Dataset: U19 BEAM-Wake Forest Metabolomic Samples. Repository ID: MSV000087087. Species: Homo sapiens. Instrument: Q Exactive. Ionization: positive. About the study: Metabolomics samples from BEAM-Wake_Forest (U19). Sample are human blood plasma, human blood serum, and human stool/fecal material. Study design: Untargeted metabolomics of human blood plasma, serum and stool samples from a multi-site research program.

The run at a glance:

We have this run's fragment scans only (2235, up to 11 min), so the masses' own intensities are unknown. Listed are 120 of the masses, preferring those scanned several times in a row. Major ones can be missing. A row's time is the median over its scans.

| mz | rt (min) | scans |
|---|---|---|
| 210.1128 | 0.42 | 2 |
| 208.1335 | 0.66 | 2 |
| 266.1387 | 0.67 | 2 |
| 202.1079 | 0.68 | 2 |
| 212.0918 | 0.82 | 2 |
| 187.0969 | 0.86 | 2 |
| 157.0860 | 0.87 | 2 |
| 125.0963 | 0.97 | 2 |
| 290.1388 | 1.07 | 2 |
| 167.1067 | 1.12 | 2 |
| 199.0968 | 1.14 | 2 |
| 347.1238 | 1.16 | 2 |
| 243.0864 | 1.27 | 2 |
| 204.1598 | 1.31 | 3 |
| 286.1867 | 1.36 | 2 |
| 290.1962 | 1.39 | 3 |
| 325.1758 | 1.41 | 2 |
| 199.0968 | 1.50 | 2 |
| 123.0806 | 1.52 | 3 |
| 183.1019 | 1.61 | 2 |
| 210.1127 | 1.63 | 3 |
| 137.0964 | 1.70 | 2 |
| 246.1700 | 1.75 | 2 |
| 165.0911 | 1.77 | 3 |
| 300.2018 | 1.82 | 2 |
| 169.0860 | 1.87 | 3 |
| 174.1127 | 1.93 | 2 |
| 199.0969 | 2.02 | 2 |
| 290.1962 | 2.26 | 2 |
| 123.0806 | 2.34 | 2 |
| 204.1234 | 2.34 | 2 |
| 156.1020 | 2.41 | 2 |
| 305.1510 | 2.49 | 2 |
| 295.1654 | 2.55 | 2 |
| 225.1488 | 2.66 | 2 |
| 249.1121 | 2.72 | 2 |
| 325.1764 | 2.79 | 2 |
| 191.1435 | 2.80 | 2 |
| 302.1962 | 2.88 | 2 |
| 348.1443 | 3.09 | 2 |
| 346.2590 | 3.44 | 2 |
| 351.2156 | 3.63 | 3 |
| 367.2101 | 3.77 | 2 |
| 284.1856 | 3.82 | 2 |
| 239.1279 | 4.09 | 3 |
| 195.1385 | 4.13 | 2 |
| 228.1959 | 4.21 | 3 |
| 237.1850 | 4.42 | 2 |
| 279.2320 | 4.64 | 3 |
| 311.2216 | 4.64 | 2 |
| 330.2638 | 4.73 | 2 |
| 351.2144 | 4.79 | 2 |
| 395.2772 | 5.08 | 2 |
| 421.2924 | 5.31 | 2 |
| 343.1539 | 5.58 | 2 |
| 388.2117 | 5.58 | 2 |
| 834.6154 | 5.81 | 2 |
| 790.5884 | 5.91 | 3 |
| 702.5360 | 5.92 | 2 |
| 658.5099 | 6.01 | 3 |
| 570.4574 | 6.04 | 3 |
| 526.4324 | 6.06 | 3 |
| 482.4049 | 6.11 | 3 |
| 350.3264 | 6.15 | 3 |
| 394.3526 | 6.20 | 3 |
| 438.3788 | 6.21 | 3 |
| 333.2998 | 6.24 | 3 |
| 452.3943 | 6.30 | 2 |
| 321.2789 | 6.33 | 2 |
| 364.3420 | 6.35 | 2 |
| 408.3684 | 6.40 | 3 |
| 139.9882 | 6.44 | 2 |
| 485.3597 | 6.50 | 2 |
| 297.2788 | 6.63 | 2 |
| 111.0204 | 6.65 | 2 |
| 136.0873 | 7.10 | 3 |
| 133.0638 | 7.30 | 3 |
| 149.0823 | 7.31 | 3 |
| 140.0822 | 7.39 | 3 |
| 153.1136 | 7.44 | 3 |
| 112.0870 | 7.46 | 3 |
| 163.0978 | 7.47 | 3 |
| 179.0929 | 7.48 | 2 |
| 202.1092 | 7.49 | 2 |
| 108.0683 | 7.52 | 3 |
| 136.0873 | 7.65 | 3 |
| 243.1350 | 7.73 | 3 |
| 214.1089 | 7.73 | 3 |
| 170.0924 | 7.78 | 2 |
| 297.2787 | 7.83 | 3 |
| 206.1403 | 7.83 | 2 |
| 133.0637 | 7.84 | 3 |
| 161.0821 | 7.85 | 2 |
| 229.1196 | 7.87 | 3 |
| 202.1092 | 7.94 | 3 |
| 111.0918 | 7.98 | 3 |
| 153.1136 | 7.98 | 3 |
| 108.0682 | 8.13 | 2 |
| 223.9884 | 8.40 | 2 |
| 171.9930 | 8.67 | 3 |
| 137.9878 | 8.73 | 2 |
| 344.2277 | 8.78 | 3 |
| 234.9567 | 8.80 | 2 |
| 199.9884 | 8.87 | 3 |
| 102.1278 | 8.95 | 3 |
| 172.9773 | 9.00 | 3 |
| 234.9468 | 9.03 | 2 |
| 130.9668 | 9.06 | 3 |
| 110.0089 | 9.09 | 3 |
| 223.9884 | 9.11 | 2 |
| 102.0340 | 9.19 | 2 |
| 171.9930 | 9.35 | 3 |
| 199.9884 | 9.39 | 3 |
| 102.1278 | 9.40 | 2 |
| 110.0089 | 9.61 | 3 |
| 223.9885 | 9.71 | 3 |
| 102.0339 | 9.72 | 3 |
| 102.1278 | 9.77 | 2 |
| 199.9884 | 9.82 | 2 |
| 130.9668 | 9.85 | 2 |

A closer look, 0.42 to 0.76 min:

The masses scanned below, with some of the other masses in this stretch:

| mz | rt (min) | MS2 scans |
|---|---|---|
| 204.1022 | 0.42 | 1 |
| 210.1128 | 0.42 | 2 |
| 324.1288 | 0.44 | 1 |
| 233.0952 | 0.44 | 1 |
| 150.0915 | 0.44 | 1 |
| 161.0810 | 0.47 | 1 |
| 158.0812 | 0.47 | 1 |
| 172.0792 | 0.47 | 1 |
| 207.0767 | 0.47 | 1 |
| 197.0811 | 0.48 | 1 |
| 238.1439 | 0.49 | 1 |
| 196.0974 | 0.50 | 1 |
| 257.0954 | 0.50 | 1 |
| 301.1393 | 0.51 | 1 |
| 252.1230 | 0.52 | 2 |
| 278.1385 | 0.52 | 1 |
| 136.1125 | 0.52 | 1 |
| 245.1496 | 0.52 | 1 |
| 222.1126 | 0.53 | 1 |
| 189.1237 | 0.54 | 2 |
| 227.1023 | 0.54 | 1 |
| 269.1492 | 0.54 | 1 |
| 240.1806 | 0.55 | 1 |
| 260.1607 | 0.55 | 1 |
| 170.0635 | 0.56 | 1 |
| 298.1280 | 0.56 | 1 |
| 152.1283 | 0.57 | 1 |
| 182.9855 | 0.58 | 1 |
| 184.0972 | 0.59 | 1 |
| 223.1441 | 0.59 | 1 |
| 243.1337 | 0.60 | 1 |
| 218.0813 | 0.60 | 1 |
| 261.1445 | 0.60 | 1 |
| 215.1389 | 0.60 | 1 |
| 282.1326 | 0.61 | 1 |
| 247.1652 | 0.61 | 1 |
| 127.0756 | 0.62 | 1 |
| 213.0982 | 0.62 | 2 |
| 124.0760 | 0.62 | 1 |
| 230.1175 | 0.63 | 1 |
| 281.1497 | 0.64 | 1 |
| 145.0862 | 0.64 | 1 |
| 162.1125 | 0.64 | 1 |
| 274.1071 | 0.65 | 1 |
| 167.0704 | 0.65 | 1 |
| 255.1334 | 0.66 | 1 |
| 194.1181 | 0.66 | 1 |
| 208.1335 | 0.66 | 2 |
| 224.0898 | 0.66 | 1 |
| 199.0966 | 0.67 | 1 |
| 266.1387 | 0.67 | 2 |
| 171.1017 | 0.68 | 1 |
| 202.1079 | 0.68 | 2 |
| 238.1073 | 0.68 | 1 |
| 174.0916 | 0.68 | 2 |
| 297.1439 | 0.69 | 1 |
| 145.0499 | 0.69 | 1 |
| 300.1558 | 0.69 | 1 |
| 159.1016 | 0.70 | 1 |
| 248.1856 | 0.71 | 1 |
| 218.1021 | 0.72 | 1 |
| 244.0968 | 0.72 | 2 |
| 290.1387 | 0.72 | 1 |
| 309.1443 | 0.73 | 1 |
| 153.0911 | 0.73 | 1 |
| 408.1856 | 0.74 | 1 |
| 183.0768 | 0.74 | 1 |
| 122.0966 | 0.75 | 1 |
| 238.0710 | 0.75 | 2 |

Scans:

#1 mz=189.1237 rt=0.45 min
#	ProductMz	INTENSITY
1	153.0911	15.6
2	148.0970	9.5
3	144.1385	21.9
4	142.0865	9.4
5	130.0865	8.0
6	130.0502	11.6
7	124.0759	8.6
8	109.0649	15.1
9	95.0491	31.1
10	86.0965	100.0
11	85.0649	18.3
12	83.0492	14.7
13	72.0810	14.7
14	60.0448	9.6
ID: Ion C8H17N2O3+, likely [M+H]+ of C8H16N2O3; structure open.
Annotated peaks: 60.0448 = C2H6NO+ (loss of C6H11NO2); 72.0810 = C4H10N+ (loss of C4H7NO3); 83.0492 = C5H7O+ (loss of C3H10N2O2); 85.0649 = C5H9O+ (loss of C3H8N2O2); 86.0965 = C5H12N+ (loss of C3H5NO3); 95.0491 = C6H7O+; 109.0649 = C7H9O+; 124.0759 = C7H10NO+; 130.0502 = C5H8NO3+ (loss of C3H9N); 130.0865 = C6H12NO2+ (loss of C2H5NO); 142.0865 = C7H12NO2+ (loss of CH5NO); 148.0970 = C6H14NO3+ (loss of C2H3N)

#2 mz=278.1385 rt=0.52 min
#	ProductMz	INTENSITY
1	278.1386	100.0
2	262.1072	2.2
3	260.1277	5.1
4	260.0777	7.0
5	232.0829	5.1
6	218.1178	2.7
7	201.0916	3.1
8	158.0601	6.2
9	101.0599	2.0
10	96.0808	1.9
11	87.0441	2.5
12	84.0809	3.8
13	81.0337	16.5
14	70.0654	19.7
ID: The ion is C15H20NO4+. A better scan would help confirm this.
Annotated peaks: 70.0654 = C4H8N+; 81.0337 = C5H5O+ (loss of C10H15NO3); 84.0809 = C5H10N+ (loss of C10H10O4); 87.0441 = C4H7O2+ (loss of C11H13NO2); 96.0808 = C6H10N+ (loss of C9H10O4); 101.0599 = C5H9O2+ (loss of C10H11NO2); 158.0601 = C10H8NO+ (loss of C5H12O3); 201.0916 = C13H13O2+ (loss of C2H7NO2); 218.1178 = C13H16NO2+ (loss of C2H4O2); 260.1277 = C15H18NO3+ (loss of H2O); 262.1072 = C14H16NO4+ (loss of CH4); 278.1386 = precursor

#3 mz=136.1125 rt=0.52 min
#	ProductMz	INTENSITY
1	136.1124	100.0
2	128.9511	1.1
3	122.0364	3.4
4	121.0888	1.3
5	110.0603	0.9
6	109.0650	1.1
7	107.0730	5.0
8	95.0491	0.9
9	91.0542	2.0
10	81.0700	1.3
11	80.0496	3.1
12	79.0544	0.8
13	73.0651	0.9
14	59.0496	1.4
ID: The ion is C9H14N+.
Annotated peaks: 79.0544 = C6H7+ (loss of C3H7N); 80.0496 = C5H6N+ (loss of C4H8); 81.0700 = C6H9+ (loss of C3H5N); 91.0542 = C7H7+ (loss of C2H7N); 107.0730 = C7H9N+•; 121.0888 = C8H11N+•; 136.1124 = precursor

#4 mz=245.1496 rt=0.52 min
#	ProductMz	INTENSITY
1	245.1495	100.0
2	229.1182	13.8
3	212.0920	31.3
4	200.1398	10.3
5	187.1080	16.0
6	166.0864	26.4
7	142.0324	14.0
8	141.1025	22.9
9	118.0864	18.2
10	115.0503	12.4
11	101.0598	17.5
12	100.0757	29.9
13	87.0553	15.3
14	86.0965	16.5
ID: The ion is C11H21N2O4+. Class: Carboxylic acids and derivatives.
Annotated peaks: 86.0965 = C5H12N+ (loss of C6H9NO4); 87.0553 = C3H7N2O+ (loss of C8H14O3); 100.0757 = C5H10NO+ (loss of C6H11NO3); 101.0598 = C5H9O2+ (loss of C6H12N2O2); 115.0503 = C4H7N2O2+ (loss of C7H14O2); 118.0864 = C5H12NO2+ (loss of C6H9NO2); 141.1025 = C7H13N2O+ (loss of C4H8O3); 166.0864 = C9H12NO2+; 187.1080 = C8H15N2O3+ (loss of C3H6O); 229.1182 = C10H17N2O4+ (loss of CH4); 245.1495 = precursor

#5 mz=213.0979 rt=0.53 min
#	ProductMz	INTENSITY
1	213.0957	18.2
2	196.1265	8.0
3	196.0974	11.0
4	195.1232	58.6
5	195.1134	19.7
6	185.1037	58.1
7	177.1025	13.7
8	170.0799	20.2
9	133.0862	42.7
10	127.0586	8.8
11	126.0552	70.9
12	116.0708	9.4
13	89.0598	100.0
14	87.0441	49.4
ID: [M+H]+ of C8H12N4O3; best candidate, uncertain: CN(C=O)c1c(N)n(C)c(=O)n(C)c1=O. A better scan would help confirm this.
Candidates for C8H12N4O3 [M+H]+, with the chance of each: CN(C=O)c1c(N)n(C)c(=O)n(C)c1=O 0.55; something else 0.45
Annotated peaks: 87.0441 = C4H7O2+ (loss of C4H6N4O); 89.0598 = C4H9O2+ (loss of C4H4N4O); 116.0708 = C5H10NO2+ (loss of C3H3N3O); 126.0552 = C6H8NO2+ (loss of C2H5N3O); 170.0799 = C6H10N4O2+•; 185.1037 = C7H13N4O2+ (loss of CO)

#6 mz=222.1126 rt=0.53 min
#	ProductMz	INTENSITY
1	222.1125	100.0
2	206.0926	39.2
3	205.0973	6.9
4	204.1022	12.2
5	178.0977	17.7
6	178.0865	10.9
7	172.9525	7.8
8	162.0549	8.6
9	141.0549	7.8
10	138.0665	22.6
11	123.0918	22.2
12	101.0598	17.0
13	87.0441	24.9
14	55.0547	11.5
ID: The ion is C12H16NO3+. A better scan would help confirm this.

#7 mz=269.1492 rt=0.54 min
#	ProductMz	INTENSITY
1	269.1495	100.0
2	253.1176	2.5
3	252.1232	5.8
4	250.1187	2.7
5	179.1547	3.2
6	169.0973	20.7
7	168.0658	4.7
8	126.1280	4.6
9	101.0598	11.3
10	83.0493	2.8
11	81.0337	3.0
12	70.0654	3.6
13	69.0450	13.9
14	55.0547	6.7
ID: Ion formula probably C13H21N2O4+. A better scan would help confirm this.
Annotated peaks: 55.0547 = C4H7+; 69.0450 = C3H5N2+; 70.0654 = C4H8N+ (loss of C9H13NO4); 81.0337 = C5H5O+ (loss of C8H16N2O3); 83.0493 = C5H7O+ (loss of C8H14N2O3); 101.0598 = C5H9O2+ (loss of C8H12N2O2); 126.1280 = C8H16N+ (loss of C5H5NO4); 168.0658 = C8H10NO3+ (loss of C5H11NO); 169.0973 = C8H13N2O2+ (loss of C5H8O2); 179.1547 = C11H19N2+ (loss of C2H2O4); 252.1232 = C13H18NO4+ (loss of NH3); 253.1176 = C12H17N2O4+ (loss of CH4); 269.1495 = precursor

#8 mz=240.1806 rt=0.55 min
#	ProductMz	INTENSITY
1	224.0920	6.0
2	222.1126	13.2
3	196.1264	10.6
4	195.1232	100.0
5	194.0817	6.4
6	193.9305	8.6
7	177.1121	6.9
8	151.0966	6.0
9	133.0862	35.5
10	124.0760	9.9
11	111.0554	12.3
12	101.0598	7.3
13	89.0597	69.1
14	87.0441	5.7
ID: Ion C10H26NO5+, likely [M+NH4]+ of C10H22O5; structure open. Class: Organooxygen compounds.
Candidates for C10H22O5 [M+NH4]+, with the chance of each: 3,6,9,12-Tetraoxatetradecan-1-ol, CCOCCOCCOCCOCCO 0.43; something else 0.57
Annotated peaks: 87.0441 = C4H7O2+; 89.0597 = C4H9O2+; 101.0598 = C5H9O2+; 151.0966 = C6H15O4+ (loss of C4H11NO); 177.1121 = C8H17O4+; 195.1232 = C8H19O5+ (loss of C2H7N)

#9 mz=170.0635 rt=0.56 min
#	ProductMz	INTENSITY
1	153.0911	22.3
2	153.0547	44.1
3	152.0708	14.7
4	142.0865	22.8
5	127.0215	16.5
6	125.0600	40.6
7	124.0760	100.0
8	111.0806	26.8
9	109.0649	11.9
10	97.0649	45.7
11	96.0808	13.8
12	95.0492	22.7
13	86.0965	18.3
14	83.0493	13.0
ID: Ion formula probably C8H12NOS+.
Annotated peaks: 83.0493 = C5H7O+ (loss of C3H5NS); 95.0492 = C6H7O+ (loss of C2H5NS); 96.0808 = C6H10N+ (loss of C2H2OS); 97.0649 = C6H9O+ (loss of C2H3NS); 109.0649 = C7H9O+ (loss of CH3NS); 111.0806 = C7H11O+ (loss of CHNS); 124.0760 = C7H10NO+ (loss of CH2S); 127.0215 = C6H7OS+ (loss of C2H5N)

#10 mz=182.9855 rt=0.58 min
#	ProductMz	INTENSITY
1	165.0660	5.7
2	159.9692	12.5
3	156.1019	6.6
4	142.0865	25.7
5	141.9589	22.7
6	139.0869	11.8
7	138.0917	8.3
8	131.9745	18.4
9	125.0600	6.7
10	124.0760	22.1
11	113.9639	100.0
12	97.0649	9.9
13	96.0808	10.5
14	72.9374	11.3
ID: Reads as inorganic or metal-containing ion.

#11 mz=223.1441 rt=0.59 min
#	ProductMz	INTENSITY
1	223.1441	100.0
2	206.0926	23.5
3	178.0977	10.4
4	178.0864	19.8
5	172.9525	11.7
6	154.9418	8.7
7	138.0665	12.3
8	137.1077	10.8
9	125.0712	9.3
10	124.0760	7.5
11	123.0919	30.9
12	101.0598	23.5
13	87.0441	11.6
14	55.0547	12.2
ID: Ion formula probably C12H19N2O2+.
Annotated peaks: 55.0547 = C4H7+ (loss of C8H12N2O2); 87.0441 = C4H7O2+ (loss of C8H12N2); 101.0598 = C5H9O2+ (loss of C7H10N2); 123.0919 = C7H11N2+ (loss of C5H8O2); 124.0760 = C7H10NO+ (loss of C5H9NO); 125.0712 = C6H9N2O+ (loss of C6H10O); 137.1077 = C8H13N2+ (loss of C4H6O2); 178.0864 = C10H12NO2+ (loss of C2H7N); 223.1441 = precursor

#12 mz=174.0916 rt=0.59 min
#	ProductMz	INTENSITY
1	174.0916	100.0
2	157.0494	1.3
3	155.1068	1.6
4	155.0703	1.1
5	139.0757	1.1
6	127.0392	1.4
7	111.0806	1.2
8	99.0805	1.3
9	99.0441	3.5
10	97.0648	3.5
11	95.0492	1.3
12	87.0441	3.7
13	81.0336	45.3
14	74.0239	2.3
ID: The ion is C11H12NO+.
Annotated peaks: 81.0336 = C5H5O+ (loss of C6H7N); 97.0648 = C6H9O+ (loss of C5H3N); 174.0916 = precursor

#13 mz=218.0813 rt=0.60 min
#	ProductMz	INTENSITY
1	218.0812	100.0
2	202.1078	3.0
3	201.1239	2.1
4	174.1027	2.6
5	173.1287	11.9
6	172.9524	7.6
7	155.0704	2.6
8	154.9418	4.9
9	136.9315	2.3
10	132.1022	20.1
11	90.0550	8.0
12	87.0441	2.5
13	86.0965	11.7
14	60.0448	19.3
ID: The ion is C12H12NO3+. Another ion of the same compound would help confirm this.

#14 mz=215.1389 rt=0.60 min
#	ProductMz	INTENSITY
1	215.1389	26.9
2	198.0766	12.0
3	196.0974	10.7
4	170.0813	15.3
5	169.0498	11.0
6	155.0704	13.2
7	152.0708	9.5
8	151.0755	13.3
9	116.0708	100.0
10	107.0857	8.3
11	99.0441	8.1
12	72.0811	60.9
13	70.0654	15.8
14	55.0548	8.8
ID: Tentatively Valylproline, CC(C)C(N)C(=O)N1CCCC1C(=O)O or a related isomer (C10H18N2O3, [M+H]+). Class: Carboxylic acids and derivatives.
Annotated peaks: 55.0548 = C4H7+ (loss of C6H12N2O3); 70.0654 = C4H8N+ (loss of C6H11NO3); 72.0811 = C4H10N+ (loss of C6H9NO3); 99.0441 = C5H7O2+ (loss of C5H12N2O); 107.0857 = C8H11+ (loss of C2H8N2O3); 116.0708 = C5H10NO2+ (loss of C5H9NO); 151.0755 = C9H11O2+; 152.0708 = C8H10NO2+; 155.0704 = C8H11O3+ (loss of C2H8N2); 170.0813 = C8H12NO3+ (loss of C2H7N); 215.1389 = precursor

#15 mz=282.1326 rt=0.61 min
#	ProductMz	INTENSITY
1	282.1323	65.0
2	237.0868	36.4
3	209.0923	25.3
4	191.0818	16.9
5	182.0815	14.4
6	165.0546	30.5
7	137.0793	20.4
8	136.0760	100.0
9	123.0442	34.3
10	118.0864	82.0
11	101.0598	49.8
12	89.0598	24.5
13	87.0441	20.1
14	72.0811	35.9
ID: Mass differences fit C6H10O4 to 136.0760. Low-mass fragments fit 136.0760 C8H10NO+, 123.0442 C7H7O2+, 118.0864 C5H12NO2+, 101.0598 C5H9O2+, 89.0598 C4H9O2+, 87.0441 C4H7O2+, 72.0811 C4H10N+. Often a marker: 136.0760 (tyrosine immonium), 89.0598 (polyethylene glycol unit); isomers are possible.

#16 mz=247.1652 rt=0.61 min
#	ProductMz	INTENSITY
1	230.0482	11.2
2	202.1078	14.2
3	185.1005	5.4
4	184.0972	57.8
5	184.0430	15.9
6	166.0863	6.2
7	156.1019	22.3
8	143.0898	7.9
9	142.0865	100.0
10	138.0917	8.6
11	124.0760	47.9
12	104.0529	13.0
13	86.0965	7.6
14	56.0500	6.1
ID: Ion formula probably C11H23N2O4+.
Annotated peaks: 56.0500 = C3H6N+ (loss of C8H17NO4); 86.0965 = C5H12N+ (loss of C6H11NO4); 124.0760 = C7H10NO+; 138.0917 = C8H12NO+; 142.0865 = C7H12NO2+ (loss of C4H11NO2); 156.1019 = C8H14NO2+ (loss of C3H9NO2); 166.0863 = C9H12NO2+; 184.0972 = C9H14NO3+; 202.1078 = C9H16NO4+ (loss of C2H7N)

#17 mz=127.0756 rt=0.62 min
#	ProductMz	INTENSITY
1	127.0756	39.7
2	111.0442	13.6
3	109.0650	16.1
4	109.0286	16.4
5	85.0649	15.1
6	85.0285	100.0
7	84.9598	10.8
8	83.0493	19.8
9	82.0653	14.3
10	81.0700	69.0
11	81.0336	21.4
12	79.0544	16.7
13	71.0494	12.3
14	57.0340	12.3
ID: Ion C7H11O2+, likely [M+H]+ of C7H10O2; structure open.
Candidates for C7H10O2 [M+H]+, with the chance of each: 2-oxohept-3-enal, CCCC=CC(=O)C=O 0.04; 5-propylfuran-3-one, CCCC1=CC(=O)CO1 0.04; 2-propylbut-2-enedial, CCCC(C=O)=CC=O 0.04; 4-oxohept-2-enal, CCCC(=O)C=CC=O 0.04; something else 0.84
Annotated peaks: 57.0340 = C3H5O+ (loss of C4H6O); 71.0494 = C4H7O+ (loss of C3H4O); 79.0544 = C6H7+ (loss of CH4O2); 81.0336 = C5H5O+ (loss of C2H6O); 81.0700 = C6H9+ (loss of CH2O2); 83.0493 = C5H7O+ (loss of C2H4O); 85.0285 = C4H5O2+ (loss of C3H6); 85.0649 = C5H9O+ (loss of C2H2O); 109.0650 = C7H9O+ (loss of H2O); 111.0442 = C6H7O2+ (loss of CH4); 127.0756 = precursor

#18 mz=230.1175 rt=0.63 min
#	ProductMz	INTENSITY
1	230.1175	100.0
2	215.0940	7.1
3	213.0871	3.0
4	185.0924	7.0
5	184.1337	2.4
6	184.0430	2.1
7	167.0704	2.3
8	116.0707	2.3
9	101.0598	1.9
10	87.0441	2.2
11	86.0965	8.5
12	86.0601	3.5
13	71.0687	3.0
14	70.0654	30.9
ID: The ion is C14H16NO2+.
Annotated peaks: 70.0654 = C4H8N+ (loss of C10H8O2); 86.0601 = C4H8NO+ (loss of C10H8O); 87.0441 = C4H7O2+ (loss of C10H9N); 101.0598 = C5H9O2+ (loss of C9H7N); 116.0707 = C5H10NO2+ (loss of C9H6); 215.0940 = C13H13NO2+•; 230.1175 = precursor

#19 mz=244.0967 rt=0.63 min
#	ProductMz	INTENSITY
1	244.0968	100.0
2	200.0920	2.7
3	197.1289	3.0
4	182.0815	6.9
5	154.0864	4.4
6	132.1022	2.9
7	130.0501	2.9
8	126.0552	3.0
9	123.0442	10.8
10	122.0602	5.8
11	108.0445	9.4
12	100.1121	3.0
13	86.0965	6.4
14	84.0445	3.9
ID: Ion formula probably C14H14NO3+.

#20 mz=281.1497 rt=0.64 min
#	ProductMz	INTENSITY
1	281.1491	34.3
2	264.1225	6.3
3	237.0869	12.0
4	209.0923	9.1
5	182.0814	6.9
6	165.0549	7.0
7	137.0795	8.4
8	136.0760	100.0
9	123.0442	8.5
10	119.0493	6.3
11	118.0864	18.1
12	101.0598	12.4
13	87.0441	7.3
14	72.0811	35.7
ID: Tentatively Val-Tyr, CC(C)C(N)C(=O)NC(Cc1ccc(O)cc1)C(=O)O or a related isomer (C14H20N2O4, [M+H]+). Class: Carboxylic acids and derivatives.
Candidates for C14H20N2O4 [M+H]+, with the chance of each: Val-Tyr, CC(C)C(N)C(=O)NC(Cc1ccc(O)cc1)C(=O)O 0.21; Tyrosyl-Valine, CC(C)C(NC(=O)C(N)Cc1ccc(O)cc1)C(=O)O 0.05; something else 0.74
Annotated peaks: 72.0811 = C4H10N+; 87.0441 = C4H7O2+ (loss of C10H14N2O2); 101.0598 = C5H9O2+ (loss of C9H12N2O2); 118.0864 = C5H12NO2+ (loss of C9H9NO2); 119.0493 = C8H7O+ (loss of C6H14N2O3); 123.0442 = C7H7O2+ (loss of C7H14N2O2); 136.0760 = C8H10NO+ (loss of C6H11NO3); 165.0549 = C9H9O3+ (loss of C5H12N2O); 182.0814 = C9H12NO3+ (loss of C5H9NO); 209.0923 = C10H13N2O3+ (loss of C4H8O); 237.0869 = C11H13N2O4+ (loss of C3H8); 264.1225 = C14H18NO4+ (loss of NH3); 281.1491 = precursor

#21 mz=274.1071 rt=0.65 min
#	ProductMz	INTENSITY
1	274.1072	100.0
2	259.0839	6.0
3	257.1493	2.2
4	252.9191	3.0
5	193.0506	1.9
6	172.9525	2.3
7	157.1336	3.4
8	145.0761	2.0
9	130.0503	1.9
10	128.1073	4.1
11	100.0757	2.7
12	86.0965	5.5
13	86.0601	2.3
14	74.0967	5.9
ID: Tentative formulas, best first: C15H16NO4+ 0.58. The first would be C15H15NO4 as [M+H]+. Under C15H16NO4+: fragments: 193.0506 C10H9O4+, 130.0503 C5H8NO3+, 100.0757 C5H10NO+, 86.0601 C4H8NO+.

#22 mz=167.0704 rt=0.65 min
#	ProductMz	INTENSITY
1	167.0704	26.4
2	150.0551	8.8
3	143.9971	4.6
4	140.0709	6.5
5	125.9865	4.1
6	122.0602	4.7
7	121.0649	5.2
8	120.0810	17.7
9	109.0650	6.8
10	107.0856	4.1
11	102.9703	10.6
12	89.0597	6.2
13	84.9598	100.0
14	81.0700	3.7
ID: Low-mass fragments fit 121.0649 C8H9O+, 109.0650 C7H9O+, 89.0597 C4H9O2+.

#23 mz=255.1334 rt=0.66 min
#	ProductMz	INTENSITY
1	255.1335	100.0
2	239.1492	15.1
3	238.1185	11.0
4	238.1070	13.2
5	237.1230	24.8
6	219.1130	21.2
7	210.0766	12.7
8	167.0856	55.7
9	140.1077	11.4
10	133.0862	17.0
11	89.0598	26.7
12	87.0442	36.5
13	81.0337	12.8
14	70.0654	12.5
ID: The ion is C12H19N2O4+. Class: Carboxylic acids and derivatives. A better scan would help confirm this.
Annotated peaks: 70.0654 = C4H8N+ (loss of C8H11NO4); 81.0337 = C5H5O+ (loss of C7H14N2O3); 87.0442 = C4H7O2+ (loss of C8H12N2O2); 89.0598 = C4H9O2+ (loss of C8H10N2O2); 133.0862 = C6H13O3+ (loss of C6H6N2O); 140.1077 = C8H14NO+ (loss of C4H5NO3); 210.0766 = C10H12NO4+ (loss of C2H7N); 219.1130 = C12H15N2O2+ (loss of 2 H2O); 237.1230 = C12H17N2O3+ (loss of H2O); 238.1070 = C12H16NO4+ (loss of NH3); 255.1335 = precursor

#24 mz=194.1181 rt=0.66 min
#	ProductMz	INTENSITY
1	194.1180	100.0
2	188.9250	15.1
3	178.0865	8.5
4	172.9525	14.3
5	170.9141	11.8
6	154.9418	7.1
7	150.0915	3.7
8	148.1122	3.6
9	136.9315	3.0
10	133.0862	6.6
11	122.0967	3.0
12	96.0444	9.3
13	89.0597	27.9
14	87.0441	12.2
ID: Ion formula probably C11H16NO2+.
Annotated peaks: 87.0441 = C4H7O2+ (loss of C7H9N); 96.0444 = C5H6NO+ (loss of C6H10O); 122.0967 = C8H12N+ (loss of C3H4O2); 148.1122 = C10H14N+ (loss of CH2O2); 150.0915 = C9H12NO+ (loss of C2H4O); 178.0865 = C10H12NO2+ (loss of CH4); 194.1180 = precursor

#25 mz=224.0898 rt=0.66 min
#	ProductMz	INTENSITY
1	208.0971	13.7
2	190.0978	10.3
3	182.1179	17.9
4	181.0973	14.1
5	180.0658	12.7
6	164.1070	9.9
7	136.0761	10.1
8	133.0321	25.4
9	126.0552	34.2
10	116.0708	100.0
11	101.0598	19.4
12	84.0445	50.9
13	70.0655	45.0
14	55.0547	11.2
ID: Low-mass fragments fit 164.1070 C10H14NO+, 126.0552 C6H8NO2+, 116.0708 C5H10NO2+, 101.0598 C5H9O2+, 84.0445 C4H6NO+, 70.0655 C4H8N+, 55.0547 C4H7+. Often a marker: 84.0445 (glutamate or glutamine fragment), 70.0655 (proline immonium); isomers are possible.

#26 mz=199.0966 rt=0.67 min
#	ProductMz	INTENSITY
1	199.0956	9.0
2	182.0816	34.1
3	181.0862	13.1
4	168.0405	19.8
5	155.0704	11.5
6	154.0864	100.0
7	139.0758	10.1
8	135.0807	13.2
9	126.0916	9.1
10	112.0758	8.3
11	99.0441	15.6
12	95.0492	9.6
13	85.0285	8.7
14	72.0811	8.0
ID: The ion is C10H15O4+. A better scan would help confirm this. Much of the strong signal is not assigned to this ion.

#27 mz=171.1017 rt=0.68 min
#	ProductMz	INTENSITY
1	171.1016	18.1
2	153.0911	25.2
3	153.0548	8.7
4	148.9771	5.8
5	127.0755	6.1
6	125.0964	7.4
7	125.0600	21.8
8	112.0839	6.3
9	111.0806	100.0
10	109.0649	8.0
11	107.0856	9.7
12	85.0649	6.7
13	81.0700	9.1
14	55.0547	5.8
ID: Level 3: related to the [M+H]+ ion of 6-[(2Z)-pent-2-en-1-yl]oxan-2-one, CCC=CCC1CCCC(=O)O1, with +O -CH2 (+1.9793 Da). 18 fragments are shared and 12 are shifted. Likely C9H14O3, observed as [M+H]+. The formula is firmer than the structure.
Annotated peaks: 55.0547 = C4H7+ (loss of C5H8O3); 81.0700 = C6H9+ (loss of C3H6O3); 85.0649 = C5H9O+ (loss of C4H6O2); 107.0856 = C8H11+ (loss of CH2O2 + H2O); 109.0649 = C7H9O+ (loss of C2H6O2); 111.0806 = C7H11O+ (loss of C2H4O2); 125.0600 = C7H9O2+ (loss of C2H6O); 125.0964 = C8H13O+ (loss of CH2O2); 127.0755 = C7H11O2+ (loss of C2H4O); 153.0911 = C9H13O2+ (loss of H2O); 171.1016 = precursor

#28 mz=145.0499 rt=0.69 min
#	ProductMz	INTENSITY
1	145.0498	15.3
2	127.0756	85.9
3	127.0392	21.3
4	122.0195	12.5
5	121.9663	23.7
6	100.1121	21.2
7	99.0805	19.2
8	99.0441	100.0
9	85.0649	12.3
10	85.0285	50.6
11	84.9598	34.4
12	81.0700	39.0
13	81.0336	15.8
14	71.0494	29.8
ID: Ion formula probably C6H9O4+.

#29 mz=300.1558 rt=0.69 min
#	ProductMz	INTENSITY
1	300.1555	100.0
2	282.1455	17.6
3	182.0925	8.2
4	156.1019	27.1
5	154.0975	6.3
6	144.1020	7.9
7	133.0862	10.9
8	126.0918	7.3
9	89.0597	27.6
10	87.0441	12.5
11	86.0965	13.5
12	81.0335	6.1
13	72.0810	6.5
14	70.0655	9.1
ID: Ion C13H22N3O5+, likely [M+H]+ of C13H21N3O5; structure open. A better scan would help confirm this.
Annotated peaks: 70.0655 = C4H8N+; 72.0810 = C4H10N+; 81.0335 = C5H5O+; 86.0965 = C5H12N+; 87.0441 = C4H7O2+; 89.0597 = C4H9O2+; 126.0918 = C7H12NO+ (loss of C6H10N2O4); 133.0862 = C6H13O3+ (loss of C7H9N3O2); 144.1020 = C7H14NO2+ (loss of C6H8N2O3); 154.0975 = C7H12N3O+ (loss of C6H10O4); 156.1019 = C8H14NO2+ (loss of C5H8N2O3); 182.0925 = C8H12N3O2+ (loss of C5H10O3); 282.1455 = C13H20N3O4+ (loss of H2O); 300.1555 = precursor

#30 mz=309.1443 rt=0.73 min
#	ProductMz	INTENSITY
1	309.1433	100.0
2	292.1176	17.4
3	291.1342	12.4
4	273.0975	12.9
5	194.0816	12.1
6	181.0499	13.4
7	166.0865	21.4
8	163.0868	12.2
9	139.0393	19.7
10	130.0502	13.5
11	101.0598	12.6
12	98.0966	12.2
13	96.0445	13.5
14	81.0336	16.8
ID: The ion is C15H21N2O5+.
Annotated peaks: 81.0336 = C5H5O+; 96.0445 = C5H6NO+; 98.0966 = C6H12N+; 101.0598 = C5H9O2+; 130.0502 = C5H8NO3+ (loss of C10H13NO2); 139.0393 = C7H7O3+ (loss of C8H14N2O2); 163.0868 = C9H11N2O+ (loss of C6H10O4); 166.0865 = C9H12NO2+ (loss of C6H9NO3); 181.0499 = C9H9O4+ (loss of C6H12N2O); 194.0816 = C10H12NO3+ (loss of C5H9NO2); 291.1342 = C15H19N2O4+ (loss of H2O); 292.1176 = C15H18NO5+ (loss of NH3); 309.1433 = precursor

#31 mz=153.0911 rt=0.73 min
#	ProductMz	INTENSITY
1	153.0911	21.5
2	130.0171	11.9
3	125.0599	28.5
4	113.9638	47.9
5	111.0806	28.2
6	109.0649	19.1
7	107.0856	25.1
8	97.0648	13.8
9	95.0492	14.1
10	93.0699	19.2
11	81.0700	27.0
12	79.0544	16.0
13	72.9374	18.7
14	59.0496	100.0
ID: Comes out with scan 27, and together they fit one molecule, C9H14O3, as [M+H]+ there and [M+H-H2O]+ here. That would make the ion C9H13O2+.
Annotated peaks: 59.0496 = C3H7O+ (loss of C6H6O); 79.0544 = C6H7+ (loss of C3H6O2); 81.0700 = C6H9+ (loss of C3H4O2); 93.0699 = C7H9+ (loss of C2H4O2); 95.0492 = C6H7O+ (loss of C3H6O); 97.0648 = C6H9O+ (loss of C3H4O); 107.0856 = C8H11+ (loss of CH2O2); 109.0649 = C7H9O+ (loss of C2H4O); 111.0806 = C7H11O+ (loss of C2H2O); 125.0599 = C7H9O2+ (loss of C2H4); 153.0911 = precursor

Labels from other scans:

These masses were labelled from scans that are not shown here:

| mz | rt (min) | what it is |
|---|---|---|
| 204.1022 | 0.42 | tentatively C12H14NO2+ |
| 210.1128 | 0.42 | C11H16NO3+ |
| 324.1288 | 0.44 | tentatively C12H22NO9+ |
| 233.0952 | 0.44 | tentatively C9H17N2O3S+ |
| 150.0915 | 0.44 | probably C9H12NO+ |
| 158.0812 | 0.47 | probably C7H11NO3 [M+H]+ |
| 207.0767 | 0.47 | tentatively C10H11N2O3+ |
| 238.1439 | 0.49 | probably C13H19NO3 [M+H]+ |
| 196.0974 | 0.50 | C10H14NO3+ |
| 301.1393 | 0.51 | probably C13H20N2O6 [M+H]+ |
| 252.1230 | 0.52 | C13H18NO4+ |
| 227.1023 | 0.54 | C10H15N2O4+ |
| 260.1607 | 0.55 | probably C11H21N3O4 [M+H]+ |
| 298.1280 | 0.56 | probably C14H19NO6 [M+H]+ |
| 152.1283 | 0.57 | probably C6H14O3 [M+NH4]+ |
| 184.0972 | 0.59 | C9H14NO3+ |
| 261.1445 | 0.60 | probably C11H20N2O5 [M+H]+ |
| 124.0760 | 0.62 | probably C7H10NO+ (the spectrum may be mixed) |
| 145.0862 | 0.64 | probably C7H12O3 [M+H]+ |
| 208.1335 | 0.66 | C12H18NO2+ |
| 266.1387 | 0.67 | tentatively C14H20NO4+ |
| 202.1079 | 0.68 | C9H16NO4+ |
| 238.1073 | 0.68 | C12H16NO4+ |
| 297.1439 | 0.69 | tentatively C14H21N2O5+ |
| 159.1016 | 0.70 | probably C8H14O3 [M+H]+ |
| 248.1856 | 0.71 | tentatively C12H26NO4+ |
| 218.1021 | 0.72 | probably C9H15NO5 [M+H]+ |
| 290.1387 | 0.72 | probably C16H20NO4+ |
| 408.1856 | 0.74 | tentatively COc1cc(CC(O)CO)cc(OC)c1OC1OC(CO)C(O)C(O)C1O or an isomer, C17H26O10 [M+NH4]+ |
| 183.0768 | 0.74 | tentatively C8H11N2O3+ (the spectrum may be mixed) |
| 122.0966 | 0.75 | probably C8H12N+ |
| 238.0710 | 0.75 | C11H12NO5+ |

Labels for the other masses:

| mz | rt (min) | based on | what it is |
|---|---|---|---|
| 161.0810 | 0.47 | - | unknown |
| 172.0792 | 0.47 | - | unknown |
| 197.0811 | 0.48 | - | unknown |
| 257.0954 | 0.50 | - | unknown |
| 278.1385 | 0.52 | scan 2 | probably C15H20NO4+ |
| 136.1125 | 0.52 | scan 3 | C9H14N+ |
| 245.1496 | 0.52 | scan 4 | C11H21N2O4+ |
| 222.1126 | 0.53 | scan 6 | probably C12H16NO3+ |
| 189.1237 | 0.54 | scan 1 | probably C8H16N2O3 [M+H]+ |
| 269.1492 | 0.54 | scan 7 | tentatively C13H21N2O4+ |
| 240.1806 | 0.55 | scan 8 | probably C10H22O5 [M+NH4]+ |
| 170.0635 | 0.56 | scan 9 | tentatively C8H12NOS+ |
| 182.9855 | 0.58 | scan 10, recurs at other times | probably an inorganic or metal-containing ion (perhaps background, or a peak's tail) |
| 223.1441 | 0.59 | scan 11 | tentatively C12H19N2O2+ |
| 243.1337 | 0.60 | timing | probably [M+H-NH3]+ of the molecule that gives 260.1607 (C11H21N3O4) |
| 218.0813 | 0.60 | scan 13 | probably C12H12NO3+ |
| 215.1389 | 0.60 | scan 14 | tentatively Valylproline or an isomer, C10H18N2O3 [M+H]+ |
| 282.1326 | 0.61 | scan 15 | unknown |
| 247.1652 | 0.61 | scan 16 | tentatively C11H23N2O4+ |
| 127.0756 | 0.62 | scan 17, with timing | probably [M+H-H2O]+ of the molecule that gives 145.0862 (C7H12O3) |
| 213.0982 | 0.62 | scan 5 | tentatively CN(C=O)c1c(N)n(C)c(=O)n(C)c1=O, C8H12N4O3 [M+H]+ |
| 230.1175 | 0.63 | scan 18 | C14H16NO2+ |
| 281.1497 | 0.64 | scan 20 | tentatively Val-Tyr or an isomer, C14H20N2O4 [M+H]+ |
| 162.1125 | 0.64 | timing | probably [M+NH4]+ of the molecule that gives 145.0862 (C7H12O3) |
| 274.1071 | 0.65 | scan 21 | unknown |
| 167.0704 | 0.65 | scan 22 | unknown |
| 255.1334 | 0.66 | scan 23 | probably C12H19N2O4+ |
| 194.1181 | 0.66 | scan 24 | tentatively C11H16NO2+ |
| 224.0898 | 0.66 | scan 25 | unknown |
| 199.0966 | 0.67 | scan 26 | probably C10H15O4+ (the spectrum may be mixed) |
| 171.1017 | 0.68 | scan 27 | probably C9H14O3 [M+H]+ |
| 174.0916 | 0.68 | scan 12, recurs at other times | C11H12NO+ (perhaps background, or a peak's tail) |
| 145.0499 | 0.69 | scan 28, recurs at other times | tentatively C6H9O4+ (perhaps background, or a peak's tail) |
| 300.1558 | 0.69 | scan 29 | probably C13H21N3O5 [M+H]+ |
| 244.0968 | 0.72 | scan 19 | tentatively C14H14NO3+ |
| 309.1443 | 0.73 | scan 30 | C15H21N2O5+ |
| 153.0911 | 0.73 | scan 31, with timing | probably [M+H-H2O]+ of the molecule that gives 171.1017 (C9H14O3) |

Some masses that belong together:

- At 0.55 min, 2 masses probably come from one molecule, C11H21N3O4: 260.1607 [M+H]+ and 243.1337 [M+H-NH3]+.
- At 0.64 min, 3 masses probably come from one molecule, C7H12O3: 145.0862 [M+H]+, 162.1125 [M+NH4]+ and 127.0756 [M+H-H2O]+.
- At 0.68 min, 2 masses probably come from one molecule, C9H14O3: 171.1017 [M+H]+ and 153.0911 [M+H-H2O]+.